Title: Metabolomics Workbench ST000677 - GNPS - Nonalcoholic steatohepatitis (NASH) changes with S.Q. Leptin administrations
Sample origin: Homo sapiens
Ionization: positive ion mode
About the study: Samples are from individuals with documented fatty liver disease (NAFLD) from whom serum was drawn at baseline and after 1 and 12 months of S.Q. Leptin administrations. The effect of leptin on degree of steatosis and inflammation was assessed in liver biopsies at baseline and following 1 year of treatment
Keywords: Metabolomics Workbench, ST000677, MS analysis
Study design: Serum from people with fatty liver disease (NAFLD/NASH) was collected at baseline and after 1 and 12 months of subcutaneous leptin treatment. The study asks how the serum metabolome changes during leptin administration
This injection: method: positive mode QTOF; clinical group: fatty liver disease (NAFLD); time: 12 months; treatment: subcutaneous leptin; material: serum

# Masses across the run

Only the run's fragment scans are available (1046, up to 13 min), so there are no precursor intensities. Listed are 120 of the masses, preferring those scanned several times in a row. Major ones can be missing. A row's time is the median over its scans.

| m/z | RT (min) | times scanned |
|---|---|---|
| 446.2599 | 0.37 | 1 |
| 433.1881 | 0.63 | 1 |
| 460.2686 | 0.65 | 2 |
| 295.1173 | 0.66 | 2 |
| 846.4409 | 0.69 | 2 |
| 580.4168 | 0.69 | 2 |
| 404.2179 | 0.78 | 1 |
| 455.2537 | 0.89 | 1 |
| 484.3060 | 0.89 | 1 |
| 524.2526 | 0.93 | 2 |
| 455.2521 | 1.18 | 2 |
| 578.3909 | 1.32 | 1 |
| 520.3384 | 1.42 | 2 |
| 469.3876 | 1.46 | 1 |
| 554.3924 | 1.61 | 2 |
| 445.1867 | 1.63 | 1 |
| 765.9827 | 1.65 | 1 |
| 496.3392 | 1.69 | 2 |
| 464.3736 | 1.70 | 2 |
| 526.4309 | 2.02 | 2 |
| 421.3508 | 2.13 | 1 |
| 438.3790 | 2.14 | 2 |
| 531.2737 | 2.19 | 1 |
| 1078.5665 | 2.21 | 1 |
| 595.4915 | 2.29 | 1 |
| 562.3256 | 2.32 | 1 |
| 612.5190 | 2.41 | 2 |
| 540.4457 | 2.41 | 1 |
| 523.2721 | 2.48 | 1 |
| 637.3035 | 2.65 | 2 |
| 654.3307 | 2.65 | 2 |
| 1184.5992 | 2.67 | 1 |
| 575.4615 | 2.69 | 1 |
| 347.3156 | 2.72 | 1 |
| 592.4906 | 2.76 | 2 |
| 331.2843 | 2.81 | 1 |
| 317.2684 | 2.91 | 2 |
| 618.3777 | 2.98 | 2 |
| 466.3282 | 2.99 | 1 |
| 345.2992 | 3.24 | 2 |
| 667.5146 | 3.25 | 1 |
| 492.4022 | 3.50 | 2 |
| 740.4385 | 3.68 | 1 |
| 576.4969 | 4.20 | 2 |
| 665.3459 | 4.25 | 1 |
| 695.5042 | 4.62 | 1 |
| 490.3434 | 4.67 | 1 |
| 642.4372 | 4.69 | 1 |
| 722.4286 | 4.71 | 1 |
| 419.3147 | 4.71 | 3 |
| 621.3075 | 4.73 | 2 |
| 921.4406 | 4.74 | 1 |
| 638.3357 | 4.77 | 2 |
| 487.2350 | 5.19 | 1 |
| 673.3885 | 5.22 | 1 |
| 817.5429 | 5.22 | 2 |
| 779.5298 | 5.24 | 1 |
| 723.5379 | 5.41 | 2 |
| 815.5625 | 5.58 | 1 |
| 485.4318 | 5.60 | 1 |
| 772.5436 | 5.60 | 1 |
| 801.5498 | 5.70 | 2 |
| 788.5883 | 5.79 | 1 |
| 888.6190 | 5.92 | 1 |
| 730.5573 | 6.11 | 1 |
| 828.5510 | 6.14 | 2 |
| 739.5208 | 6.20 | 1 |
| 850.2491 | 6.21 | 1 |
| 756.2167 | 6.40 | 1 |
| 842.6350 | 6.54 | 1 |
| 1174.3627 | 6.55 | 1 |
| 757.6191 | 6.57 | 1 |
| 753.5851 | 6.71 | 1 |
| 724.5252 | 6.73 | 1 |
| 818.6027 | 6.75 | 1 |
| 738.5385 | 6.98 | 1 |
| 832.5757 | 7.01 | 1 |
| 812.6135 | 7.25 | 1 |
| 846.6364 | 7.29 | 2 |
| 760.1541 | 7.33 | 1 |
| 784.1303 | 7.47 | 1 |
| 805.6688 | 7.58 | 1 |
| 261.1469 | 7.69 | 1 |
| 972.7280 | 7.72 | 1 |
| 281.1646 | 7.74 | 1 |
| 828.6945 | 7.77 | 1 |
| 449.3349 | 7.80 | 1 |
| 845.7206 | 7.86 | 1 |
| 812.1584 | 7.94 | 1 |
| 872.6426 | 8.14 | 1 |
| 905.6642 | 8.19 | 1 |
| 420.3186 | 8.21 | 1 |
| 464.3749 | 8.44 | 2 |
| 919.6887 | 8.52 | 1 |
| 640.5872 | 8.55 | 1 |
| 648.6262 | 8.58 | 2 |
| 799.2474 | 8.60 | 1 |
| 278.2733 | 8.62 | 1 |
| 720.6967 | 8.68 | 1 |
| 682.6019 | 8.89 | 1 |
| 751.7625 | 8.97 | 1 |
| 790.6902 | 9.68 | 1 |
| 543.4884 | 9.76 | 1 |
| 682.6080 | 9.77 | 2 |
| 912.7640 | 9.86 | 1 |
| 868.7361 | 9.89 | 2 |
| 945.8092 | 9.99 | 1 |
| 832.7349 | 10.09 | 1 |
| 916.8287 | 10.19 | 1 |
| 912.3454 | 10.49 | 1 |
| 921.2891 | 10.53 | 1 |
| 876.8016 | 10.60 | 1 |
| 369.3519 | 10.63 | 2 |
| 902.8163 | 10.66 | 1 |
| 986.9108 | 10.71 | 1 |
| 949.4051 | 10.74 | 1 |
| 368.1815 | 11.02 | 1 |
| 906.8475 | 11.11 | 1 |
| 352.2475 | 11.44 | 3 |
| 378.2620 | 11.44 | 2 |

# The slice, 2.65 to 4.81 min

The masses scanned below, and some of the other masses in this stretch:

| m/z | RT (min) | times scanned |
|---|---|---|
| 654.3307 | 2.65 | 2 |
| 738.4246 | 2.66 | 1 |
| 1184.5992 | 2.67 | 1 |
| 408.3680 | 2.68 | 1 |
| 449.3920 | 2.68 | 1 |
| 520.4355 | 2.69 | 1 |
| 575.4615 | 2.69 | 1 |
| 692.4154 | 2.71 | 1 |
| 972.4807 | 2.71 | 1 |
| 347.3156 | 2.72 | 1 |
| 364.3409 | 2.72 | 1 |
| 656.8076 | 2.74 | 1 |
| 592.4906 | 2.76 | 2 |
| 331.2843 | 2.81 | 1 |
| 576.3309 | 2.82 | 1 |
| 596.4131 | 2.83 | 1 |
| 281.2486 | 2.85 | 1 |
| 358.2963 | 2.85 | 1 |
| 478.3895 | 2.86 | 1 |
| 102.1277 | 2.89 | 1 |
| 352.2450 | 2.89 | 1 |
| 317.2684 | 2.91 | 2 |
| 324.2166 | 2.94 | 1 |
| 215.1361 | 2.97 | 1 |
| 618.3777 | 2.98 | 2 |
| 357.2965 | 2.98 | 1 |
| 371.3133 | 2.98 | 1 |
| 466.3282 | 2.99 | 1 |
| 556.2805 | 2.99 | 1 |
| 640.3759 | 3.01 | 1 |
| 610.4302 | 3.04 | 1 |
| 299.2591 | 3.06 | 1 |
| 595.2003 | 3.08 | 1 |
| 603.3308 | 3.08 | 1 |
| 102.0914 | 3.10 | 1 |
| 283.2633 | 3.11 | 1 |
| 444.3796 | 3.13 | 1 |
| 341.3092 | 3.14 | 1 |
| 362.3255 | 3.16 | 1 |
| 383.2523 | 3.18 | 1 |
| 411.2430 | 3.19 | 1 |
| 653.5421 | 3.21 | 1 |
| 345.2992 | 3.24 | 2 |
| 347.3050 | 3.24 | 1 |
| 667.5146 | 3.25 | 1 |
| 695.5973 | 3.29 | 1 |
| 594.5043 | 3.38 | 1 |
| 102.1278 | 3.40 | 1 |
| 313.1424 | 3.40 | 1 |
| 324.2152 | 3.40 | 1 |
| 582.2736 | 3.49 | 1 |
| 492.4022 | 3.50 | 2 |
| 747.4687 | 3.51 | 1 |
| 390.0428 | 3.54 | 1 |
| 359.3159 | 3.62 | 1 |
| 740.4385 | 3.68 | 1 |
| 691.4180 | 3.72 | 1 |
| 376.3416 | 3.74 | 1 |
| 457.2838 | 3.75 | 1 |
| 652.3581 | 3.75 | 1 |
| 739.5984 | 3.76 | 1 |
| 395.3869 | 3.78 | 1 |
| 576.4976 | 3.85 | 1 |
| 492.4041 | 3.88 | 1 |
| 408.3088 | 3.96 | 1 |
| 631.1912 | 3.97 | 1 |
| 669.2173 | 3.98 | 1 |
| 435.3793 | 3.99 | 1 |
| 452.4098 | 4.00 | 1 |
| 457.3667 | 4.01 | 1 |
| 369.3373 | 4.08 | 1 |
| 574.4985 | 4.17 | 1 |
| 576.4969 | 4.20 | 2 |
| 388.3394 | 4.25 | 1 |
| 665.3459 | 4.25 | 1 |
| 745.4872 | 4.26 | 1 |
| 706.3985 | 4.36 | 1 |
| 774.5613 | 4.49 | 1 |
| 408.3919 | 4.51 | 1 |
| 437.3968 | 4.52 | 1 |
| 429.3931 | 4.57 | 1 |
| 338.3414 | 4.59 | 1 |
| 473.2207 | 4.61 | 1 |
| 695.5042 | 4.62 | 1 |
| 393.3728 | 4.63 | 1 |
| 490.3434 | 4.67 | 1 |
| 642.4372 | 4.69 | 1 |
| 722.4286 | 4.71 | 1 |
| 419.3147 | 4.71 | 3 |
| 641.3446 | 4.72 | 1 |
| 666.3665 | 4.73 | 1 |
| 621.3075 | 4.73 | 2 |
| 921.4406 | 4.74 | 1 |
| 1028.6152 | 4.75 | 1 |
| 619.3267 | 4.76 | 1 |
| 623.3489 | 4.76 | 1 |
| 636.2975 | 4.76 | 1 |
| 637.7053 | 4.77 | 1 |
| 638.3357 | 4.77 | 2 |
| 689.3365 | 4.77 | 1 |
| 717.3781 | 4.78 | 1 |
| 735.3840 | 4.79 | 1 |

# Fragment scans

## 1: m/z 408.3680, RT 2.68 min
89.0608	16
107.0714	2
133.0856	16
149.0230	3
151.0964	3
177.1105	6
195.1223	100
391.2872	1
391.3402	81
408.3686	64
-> [M+NH4]+ of C22H46O5; a weak lead is 2-[2-[2-(2-tetradecoxyethoxy)ethoxy]ethoxy]ethanol, CCCCCCCCCCCCCCOCCOCCOCCOCCO or something close to it. Class: Organooxygen compounds.
Fragment ions: 195.1223 = C8H19O5+; 391.3402 = C22H47O5+ (NH3 lost); 408.3686 = precursor

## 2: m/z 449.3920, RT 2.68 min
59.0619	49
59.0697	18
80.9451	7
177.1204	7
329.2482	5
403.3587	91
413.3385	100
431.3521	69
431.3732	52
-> Tentative composition C24H53N2O5+. This ion alone may not settle the call.

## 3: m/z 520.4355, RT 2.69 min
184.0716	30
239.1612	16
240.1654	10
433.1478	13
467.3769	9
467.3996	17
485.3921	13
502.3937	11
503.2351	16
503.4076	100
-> Formula candidates: C32H58NO4+ 0.64. Precursor loses NH3 to 503.4076.

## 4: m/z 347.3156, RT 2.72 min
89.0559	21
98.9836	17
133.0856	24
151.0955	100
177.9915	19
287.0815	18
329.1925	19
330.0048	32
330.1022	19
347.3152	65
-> Ion formula C20H43O4+; adduct and structure open. This ion alone may not settle the call.

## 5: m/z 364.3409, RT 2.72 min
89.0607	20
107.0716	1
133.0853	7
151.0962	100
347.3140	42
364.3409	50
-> Likely 2-[2-(2-tetradecoxyethoxy)ethoxy]ethanol, CCCCCCCCCCCCCCOCCOCCOCCO or a close isomer (C20H42O4, [M+NH4]+). Class: Organooxygen compounds.
Fragment ions: 151.0962 = C6H15O4+; 347.3140 = C20H43O4+ (NH3 lost); 364.3409 = precursor

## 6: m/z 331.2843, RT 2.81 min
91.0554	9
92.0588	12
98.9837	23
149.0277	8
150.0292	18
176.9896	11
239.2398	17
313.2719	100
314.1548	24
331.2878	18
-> Tentatively the lipid MG 16:0 (C19H38O4, [M+H]+).

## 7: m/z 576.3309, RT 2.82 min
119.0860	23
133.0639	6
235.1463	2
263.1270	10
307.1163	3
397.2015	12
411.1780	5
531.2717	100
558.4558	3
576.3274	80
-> Formula candidates: C35H46NO6+ 0.22. Precursor loses C2H7N to 531.2717. Low-mass fragments fit 119.0860 C9H11+.

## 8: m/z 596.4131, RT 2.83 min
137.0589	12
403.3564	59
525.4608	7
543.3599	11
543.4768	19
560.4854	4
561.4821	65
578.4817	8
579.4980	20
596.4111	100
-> Tentative composition C33H58NO8+.

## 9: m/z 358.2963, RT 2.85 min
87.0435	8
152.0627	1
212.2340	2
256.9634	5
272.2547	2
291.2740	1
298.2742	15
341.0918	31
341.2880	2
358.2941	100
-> Tentative composition C20H40NO4+.

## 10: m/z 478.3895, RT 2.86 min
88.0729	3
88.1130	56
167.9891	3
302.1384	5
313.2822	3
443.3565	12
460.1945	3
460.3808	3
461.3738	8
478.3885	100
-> Ion formula C29H52NO4+; adduct and structure open. This scan alone may not settle the call.
Fragment ions: 88.1130 = C5H14N+; 460.3808 = C29H50NO3+ (H2O lost); 478.3885 = precursor

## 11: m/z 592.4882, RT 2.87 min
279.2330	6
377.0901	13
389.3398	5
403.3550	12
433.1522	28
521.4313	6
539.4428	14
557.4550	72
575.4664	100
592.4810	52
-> Formula candidates: C36H66NO5+ 0.28.

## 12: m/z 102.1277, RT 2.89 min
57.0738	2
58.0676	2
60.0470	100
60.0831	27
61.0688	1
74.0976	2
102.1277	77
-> Tentative composition C6H16N+.

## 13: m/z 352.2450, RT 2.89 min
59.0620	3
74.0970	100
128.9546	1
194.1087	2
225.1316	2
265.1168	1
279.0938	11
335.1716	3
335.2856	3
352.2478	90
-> Formula candidates: C20H34NO4+ 0.18. Low-mass fragments fit 74.0970 C4H12N+.

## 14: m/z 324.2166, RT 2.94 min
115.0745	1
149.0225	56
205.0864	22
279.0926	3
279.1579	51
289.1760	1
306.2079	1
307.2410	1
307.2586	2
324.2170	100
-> Tentative composition C18H30NO4+. The call may need more than this one scan.
Chance of each structure for C18H26O4 [M+NH4]+: Dipentyl phthalate, CCCCCOC(=O)c1ccccc1C(=O)OCCCCC: 0.28; not listed: 0.72
Fragment ions: 149.0225 = C8H5O3+; 279.1579 = C16H23O4+ (C2H7N lost); 324.2170 = precursor

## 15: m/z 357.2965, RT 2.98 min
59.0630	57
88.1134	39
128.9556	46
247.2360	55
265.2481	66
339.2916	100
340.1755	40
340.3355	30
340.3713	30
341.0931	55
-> Tentative composition C21H41O4+. This scan alone may not settle the call.

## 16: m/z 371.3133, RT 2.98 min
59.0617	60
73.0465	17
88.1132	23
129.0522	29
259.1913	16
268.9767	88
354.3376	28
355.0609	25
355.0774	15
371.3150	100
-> No annotation.

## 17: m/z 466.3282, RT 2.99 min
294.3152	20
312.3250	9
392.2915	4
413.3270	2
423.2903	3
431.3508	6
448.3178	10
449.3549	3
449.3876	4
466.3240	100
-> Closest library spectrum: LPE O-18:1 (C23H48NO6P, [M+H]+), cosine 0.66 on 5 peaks; too weak to name it. Formula candidates: C30H44NO3+ 0.77. The first would be C30H43NO3 as [M+H]+. If C30H44NO3+: peaks explained: 448.3178 C30H42NO2+, 423.2903 C28H39O3+, 392.2915 C27H38NO+. Precursor loses H2O to 448.3178.

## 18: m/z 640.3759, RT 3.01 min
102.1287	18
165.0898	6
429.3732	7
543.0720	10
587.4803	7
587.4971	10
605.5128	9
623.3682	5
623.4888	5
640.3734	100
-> Low-mass fragments fit 102.1287 C6H16N+.

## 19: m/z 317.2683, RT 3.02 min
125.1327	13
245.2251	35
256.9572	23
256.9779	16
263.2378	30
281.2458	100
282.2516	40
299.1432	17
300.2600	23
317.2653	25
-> [M+H]+ of C18H36O4; a weak lead is 9,10-Dihydroxystearic acid, CCCCCCCCC(O)C(O)CCCCCCCC(=O)O or something close to it. Class: Fatty Acyls.
Chance of each structure for C18H36O4 [M+H]+: 9,10-Dihydroxystearic acid, CCCCCCCCC(O)C(O)CCCCCCCC(=O)O: 0.30; 10,11-dihydroxy stearic acid, CCCCCCCC(O)C(O)CCCCCCCCC(=O)O: 0.04; not listed: 0.66
Fragment ions: 125.1327 = C9H17+; 245.2251 = C18H29+; 263.2378 = C18H31O+ (3 H2O lost); 281.2458 = C18H33O2+ (2 H2O lost); 317.2653 = precursor

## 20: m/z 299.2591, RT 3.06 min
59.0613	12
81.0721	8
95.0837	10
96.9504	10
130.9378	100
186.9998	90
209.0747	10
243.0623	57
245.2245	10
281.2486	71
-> C18H35O3+; most likely C18H34O3 as [M+H]+. No structure assigned. Much of the strong signal is not assigned to this ion.

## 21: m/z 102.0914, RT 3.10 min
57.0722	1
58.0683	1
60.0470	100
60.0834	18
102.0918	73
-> Tentative composition C5H12NO+.

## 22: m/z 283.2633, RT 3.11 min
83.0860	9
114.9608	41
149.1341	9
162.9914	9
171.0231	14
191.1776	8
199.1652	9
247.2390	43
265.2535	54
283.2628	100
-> Ion formula C18H35O2+; adduct and structure open.

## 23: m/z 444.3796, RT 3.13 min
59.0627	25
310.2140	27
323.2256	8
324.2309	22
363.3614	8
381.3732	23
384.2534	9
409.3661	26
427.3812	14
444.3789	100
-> Unassigned.

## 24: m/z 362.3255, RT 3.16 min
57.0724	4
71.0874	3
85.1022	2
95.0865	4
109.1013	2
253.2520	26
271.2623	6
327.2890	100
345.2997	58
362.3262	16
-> Probably MG 17:0, C20H40O4, as [M+NH4]+.
Fragment ions: 253.2520 = C17H33O+; 271.2623 = C17H35O2+ (C3H9NO2 lost); 327.2890 = C20H39O3+ (H2O + NH3 lost); 345.2997 = C20H41O4+ (NH3 lost); 362.3262 = precursor

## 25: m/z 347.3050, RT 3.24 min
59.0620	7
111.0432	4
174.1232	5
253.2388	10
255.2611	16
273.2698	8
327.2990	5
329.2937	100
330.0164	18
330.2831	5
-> Tentative composition C22H39N2O+.
Fragment ions: 329.2937 = C22H37N2+ (H2O lost)

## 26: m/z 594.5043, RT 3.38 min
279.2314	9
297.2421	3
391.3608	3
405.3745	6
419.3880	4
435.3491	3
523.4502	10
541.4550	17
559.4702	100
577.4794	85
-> C36H68NO5+; most likely C36H64O5 as [M+NH4]+. No structure assigned.
Fragment ions: 279.2314 = C18H31O2+; 405.3745 = C27H49O2+; 523.4502 = C36H59O2+; 559.4702 = C36H63O4+ (H2O + NH3 lost); 577.4794 = C36H65O5+ (NH3 lost)

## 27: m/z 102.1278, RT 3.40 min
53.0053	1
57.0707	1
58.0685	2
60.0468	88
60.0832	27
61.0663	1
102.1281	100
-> Tentative composition C6H16N+.

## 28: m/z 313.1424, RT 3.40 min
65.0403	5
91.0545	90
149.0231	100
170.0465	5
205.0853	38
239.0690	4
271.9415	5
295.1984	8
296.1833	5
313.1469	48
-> Likely Benzyl butyl phthalate, CCCCOC(=O)c1ccccc1C(=O)OCc1ccccc1 or a close isomer (C19H20O4, [M+H]+).
Chance of each structure for C19H20O4 [M+H]+: Benzyl butyl phthalate, CCCCOC(=O)c1ccccc1C(=O)OCc1ccccc1: 0.44; not listed: 0.56
Fragment ions: 91.0545 = C7H7+; 149.0231 = C8H5O3+; 205.0853 = C12H13O3+; 239.0690 = C15H11O3+ (C4H10O lost)

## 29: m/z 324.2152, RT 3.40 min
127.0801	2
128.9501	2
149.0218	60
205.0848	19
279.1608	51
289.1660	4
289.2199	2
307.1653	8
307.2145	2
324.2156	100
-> Tentative composition C18H30NO4+. The call may need more than this one scan.

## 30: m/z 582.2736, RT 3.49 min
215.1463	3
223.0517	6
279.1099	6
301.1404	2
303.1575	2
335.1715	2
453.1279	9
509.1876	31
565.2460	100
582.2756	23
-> Tentative composition C29H46NO7P2+.
Fragment ions: 223.0517 = C11H12O3P+; 509.1876 = C25H35O7P2+ (C4H11N lost); 565.2460 = C29H43O7P2+ (NH3 lost); 582.2756 = precursor

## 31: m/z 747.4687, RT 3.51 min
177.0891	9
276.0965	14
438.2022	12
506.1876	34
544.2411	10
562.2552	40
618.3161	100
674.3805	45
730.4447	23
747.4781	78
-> Formula candidates: C43H63N4O7+ 0.22. Precursor loses NH3 to 730.4447.

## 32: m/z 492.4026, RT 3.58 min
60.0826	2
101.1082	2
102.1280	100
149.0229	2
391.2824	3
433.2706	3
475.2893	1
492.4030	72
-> Tentative composition C30H54NO4+.

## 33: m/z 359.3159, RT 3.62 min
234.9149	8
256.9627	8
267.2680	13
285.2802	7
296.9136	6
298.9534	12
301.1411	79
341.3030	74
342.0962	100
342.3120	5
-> Ion formula C21H43O4+; adduct and structure open.

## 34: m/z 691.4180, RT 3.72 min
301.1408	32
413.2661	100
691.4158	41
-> Tentative composition C40H60NaO8+. This scan alone may not settle the call.
Fragment ions: 301.1408 = C16H22NaO4+; 691.4158 = precursor

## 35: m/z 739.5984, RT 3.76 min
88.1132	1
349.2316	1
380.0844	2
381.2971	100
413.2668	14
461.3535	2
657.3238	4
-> Tentative composition C42H84NaO8+.

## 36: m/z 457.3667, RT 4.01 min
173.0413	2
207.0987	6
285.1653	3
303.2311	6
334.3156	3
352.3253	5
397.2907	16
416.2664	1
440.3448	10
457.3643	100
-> Tentative composition C28H50NaO3+. This ion alone may not settle the call.

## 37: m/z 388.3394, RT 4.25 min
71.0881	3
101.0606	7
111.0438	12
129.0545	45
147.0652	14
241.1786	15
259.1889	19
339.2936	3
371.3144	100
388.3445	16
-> [M+NH4]+ of C22H42O4, probably Di(2-ethylhexyl) adipate, CCCCC(CC)COC(=O)CCCCC(=O)OCC(CC)CCCC. Class: Fatty Acyls.
Chance of each structure for C22H42O4 [M+NH4]+: Di(2-ethylhexyl) adipate, CCCCC(CC)COC(=O)CCCCC(=O)OCC(CC)CCCC: 0.85; Dioctyl adipate, CCCCCCCCOC(=O)CCCCC(=O)OCCCCCCCC: 0.07; not listed: 0.08
Fragment ions: 101.0606 = C5H9O2+; 111.0438 = C6H7O2+; 129.0545 = C6H9O3+; 147.0652 = C6H11O4+; 259.1889 = C14H27O4+ from *OC(=O)CCCCC(=O)OCC(CC)CCCC; 371.3144 = C22H43O4+ (NH3 lost); 388.3445 = precursor

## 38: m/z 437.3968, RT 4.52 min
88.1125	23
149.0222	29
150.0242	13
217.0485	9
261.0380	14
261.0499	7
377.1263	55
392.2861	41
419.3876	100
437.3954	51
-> Precursor loses H2O to 419.3876. Low-mass fragments fit 88.1125 C5H14N+.

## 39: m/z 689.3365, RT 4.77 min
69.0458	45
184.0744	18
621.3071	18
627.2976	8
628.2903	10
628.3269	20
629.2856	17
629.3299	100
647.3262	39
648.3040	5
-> Precursor loses C2H2O to 647.3262. Low-mass fragments fit 69.0458 C3H5N2+.

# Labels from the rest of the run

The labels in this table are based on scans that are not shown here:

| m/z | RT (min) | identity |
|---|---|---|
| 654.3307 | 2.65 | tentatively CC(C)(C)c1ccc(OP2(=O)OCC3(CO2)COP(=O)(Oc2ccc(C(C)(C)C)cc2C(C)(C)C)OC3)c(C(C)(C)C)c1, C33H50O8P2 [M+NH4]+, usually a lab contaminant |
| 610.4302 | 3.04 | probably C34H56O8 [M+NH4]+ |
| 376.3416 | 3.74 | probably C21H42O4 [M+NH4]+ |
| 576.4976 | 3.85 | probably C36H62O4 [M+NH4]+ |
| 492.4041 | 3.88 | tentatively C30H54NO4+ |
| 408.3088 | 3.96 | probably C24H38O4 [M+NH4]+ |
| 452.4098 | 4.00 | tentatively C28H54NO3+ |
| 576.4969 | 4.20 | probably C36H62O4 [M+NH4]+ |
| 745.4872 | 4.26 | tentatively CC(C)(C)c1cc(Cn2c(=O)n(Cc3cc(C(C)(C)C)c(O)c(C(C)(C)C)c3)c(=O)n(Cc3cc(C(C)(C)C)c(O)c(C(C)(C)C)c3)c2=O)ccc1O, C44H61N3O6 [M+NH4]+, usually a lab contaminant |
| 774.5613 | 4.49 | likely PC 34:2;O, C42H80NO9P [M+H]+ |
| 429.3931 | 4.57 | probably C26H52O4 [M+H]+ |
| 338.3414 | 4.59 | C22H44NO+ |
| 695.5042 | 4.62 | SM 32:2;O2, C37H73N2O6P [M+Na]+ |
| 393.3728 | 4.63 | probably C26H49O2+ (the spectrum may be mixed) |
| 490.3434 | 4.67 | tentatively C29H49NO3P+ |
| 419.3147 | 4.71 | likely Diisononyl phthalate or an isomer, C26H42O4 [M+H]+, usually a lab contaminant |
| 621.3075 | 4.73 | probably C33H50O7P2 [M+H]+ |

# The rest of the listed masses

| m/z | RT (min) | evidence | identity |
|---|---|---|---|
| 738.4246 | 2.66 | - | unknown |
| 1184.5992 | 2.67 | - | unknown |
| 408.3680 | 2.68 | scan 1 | tentatively 2-[2-[2-(2-tetradecoxyethoxy)ethoxy]ethoxy]ethanol or an isomer, C22H46O5 [M+NH4]+, usually a lab contaminant |
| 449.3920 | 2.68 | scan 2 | tentatively C24H53N2O5+ |
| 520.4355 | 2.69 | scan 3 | unknown |
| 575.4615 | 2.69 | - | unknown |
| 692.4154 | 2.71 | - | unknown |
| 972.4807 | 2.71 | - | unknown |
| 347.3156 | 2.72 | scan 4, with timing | probably [M+H]+ of the molecule that gives 364.3409 (likely 2-[2-(2-tetradecoxyethoxy)ethoxy]ethanol or an isomer), usually a lab contaminant |
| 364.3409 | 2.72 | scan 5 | likely 2-[2-(2-tetradecoxyethoxy)ethoxy]ethanol or an isomer, C20H42O4 [M+NH4]+, usually a lab contaminant |
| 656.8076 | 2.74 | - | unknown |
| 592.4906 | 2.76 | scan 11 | unknown |
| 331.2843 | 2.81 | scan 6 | tentatively MG 16:0, C19H38O4 [M+H]+ |
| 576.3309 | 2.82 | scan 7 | unknown |
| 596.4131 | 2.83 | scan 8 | tentatively C33H58NO8+ |
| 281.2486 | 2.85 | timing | probably [M+H-2H2O]+ of the molecule that gives 317.2684 (tentatively 9,10-Dihydroxystearic acid or an isomer) |
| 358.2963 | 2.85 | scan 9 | tentatively C20H40NO4+ |
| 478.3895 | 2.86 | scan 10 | probably C29H52NO4+ |
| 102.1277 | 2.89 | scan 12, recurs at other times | tentatively C6H16N+ (perhaps background, or a peak's tail) |
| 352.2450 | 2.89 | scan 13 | unknown |
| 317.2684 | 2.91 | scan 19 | tentatively 9,10-Dihydroxystearic acid or an isomer, C18H36O4 [M+H]+ |
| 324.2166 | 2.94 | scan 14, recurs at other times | tentatively C18H30NO4+ (perhaps background, or a peak's tail) |
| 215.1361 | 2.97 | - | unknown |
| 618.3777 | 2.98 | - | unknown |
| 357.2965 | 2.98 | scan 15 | tentatively C21H41O4+ |
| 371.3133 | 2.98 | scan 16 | unknown |
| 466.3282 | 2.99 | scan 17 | unknown |
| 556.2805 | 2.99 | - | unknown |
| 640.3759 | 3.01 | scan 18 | unknown |
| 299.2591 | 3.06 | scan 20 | probably C18H34O3 [M+H]+ (the spectrum may be mixed) |
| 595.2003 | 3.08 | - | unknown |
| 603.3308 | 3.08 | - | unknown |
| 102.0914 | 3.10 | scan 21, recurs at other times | tentatively C5H12NO+ (perhaps background, or a peak's tail) |
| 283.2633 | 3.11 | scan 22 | probably C18H35O2+ |
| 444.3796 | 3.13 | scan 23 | unknown |
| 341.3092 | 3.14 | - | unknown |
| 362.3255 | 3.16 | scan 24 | likely MG 17:0, C20H40O4 [M+NH4]+ |
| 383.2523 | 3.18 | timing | probably [M+K]+ of the molecule that gives 362.3255 (likely MG 17:0) |
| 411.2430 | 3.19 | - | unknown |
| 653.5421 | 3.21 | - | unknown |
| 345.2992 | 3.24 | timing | probably [M+H]+ of the molecule that gives 362.3255 (likely MG 17:0) |
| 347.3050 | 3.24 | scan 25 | tentatively C22H39N2O+ |
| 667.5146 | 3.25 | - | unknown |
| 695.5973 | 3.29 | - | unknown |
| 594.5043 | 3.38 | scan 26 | probably C36H64O5 [M+NH4]+ |
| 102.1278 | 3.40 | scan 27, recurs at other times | tentatively C6H16N+ (perhaps background, or a peak's tail) |
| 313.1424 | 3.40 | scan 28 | likely Benzyl butyl phthalate or an isomer, C19H20O4 [M+H]+, usually a lab contaminant |
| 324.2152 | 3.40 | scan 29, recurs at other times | tentatively C18H30NO4+ (perhaps background, or a peak's tail) |
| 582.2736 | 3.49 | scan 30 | tentatively C29H46NO7P2+ |
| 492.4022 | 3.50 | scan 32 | tentatively C30H54NO4+ |
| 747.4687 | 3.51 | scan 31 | unknown |
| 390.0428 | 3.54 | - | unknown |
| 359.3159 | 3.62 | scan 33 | probably C21H43O4+ |
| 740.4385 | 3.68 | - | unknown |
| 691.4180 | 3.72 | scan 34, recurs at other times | tentatively C40H60NaO8+ (perhaps background, or a peak's tail) |
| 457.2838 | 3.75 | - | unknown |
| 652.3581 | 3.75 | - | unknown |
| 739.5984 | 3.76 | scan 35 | tentatively C42H84NaO8+ |
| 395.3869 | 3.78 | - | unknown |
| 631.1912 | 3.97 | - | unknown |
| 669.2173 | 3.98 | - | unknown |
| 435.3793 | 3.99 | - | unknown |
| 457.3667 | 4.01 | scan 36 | tentatively C28H50NaO3+ |
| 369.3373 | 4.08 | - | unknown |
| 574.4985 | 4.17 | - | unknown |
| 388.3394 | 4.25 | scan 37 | likely Di(2-ethylhexyl) adipate, C22H42O4 [M+NH4]+, usually a lab contaminant |
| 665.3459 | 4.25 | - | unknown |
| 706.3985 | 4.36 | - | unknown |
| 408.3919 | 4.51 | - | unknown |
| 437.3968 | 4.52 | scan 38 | unknown |
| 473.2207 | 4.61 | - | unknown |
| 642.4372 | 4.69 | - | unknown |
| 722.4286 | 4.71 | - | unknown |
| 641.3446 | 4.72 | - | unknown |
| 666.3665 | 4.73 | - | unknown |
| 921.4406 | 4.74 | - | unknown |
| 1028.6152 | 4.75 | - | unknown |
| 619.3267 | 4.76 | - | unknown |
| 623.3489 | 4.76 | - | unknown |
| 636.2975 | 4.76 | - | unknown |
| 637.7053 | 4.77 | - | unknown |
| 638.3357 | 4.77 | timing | probably [M+NH4]+ of the molecule that gives 621.3075 (C33H50O7P2) |
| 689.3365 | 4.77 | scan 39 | unknown |
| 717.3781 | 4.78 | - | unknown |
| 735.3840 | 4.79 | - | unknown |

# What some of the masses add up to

- At 2.72 min, 2 masses probably come from one molecule, likely 2-[2-(2-tetradecoxyethoxy)ethoxy]ethanol or an isomer (C20H42O4), usually a lab contaminant: 364.3409 [M+NH4]+ and 347.3156 [M+H]+.
- At 2.91 min, 2 masses probably come from one molecule, tentatively 9,10-Dihydroxystearic acid or an isomer (C18H36O4): 317.2684 [M+H]+ and 281.2486 [M+H-2H2O]+.
- At 3.16 min, 3 masses probably come from one molecule, likely MG 17:0 (C20H40O4): 362.3255 [M+NH4]+, 345.2992 [M+H]+ and 383.2523 [M+K]+.
- At 4.73 min, 2 masses probably come from one molecule, C33H50O7P2: 621.3075 [M+H]+ and 638.3357 [M+NH4]+.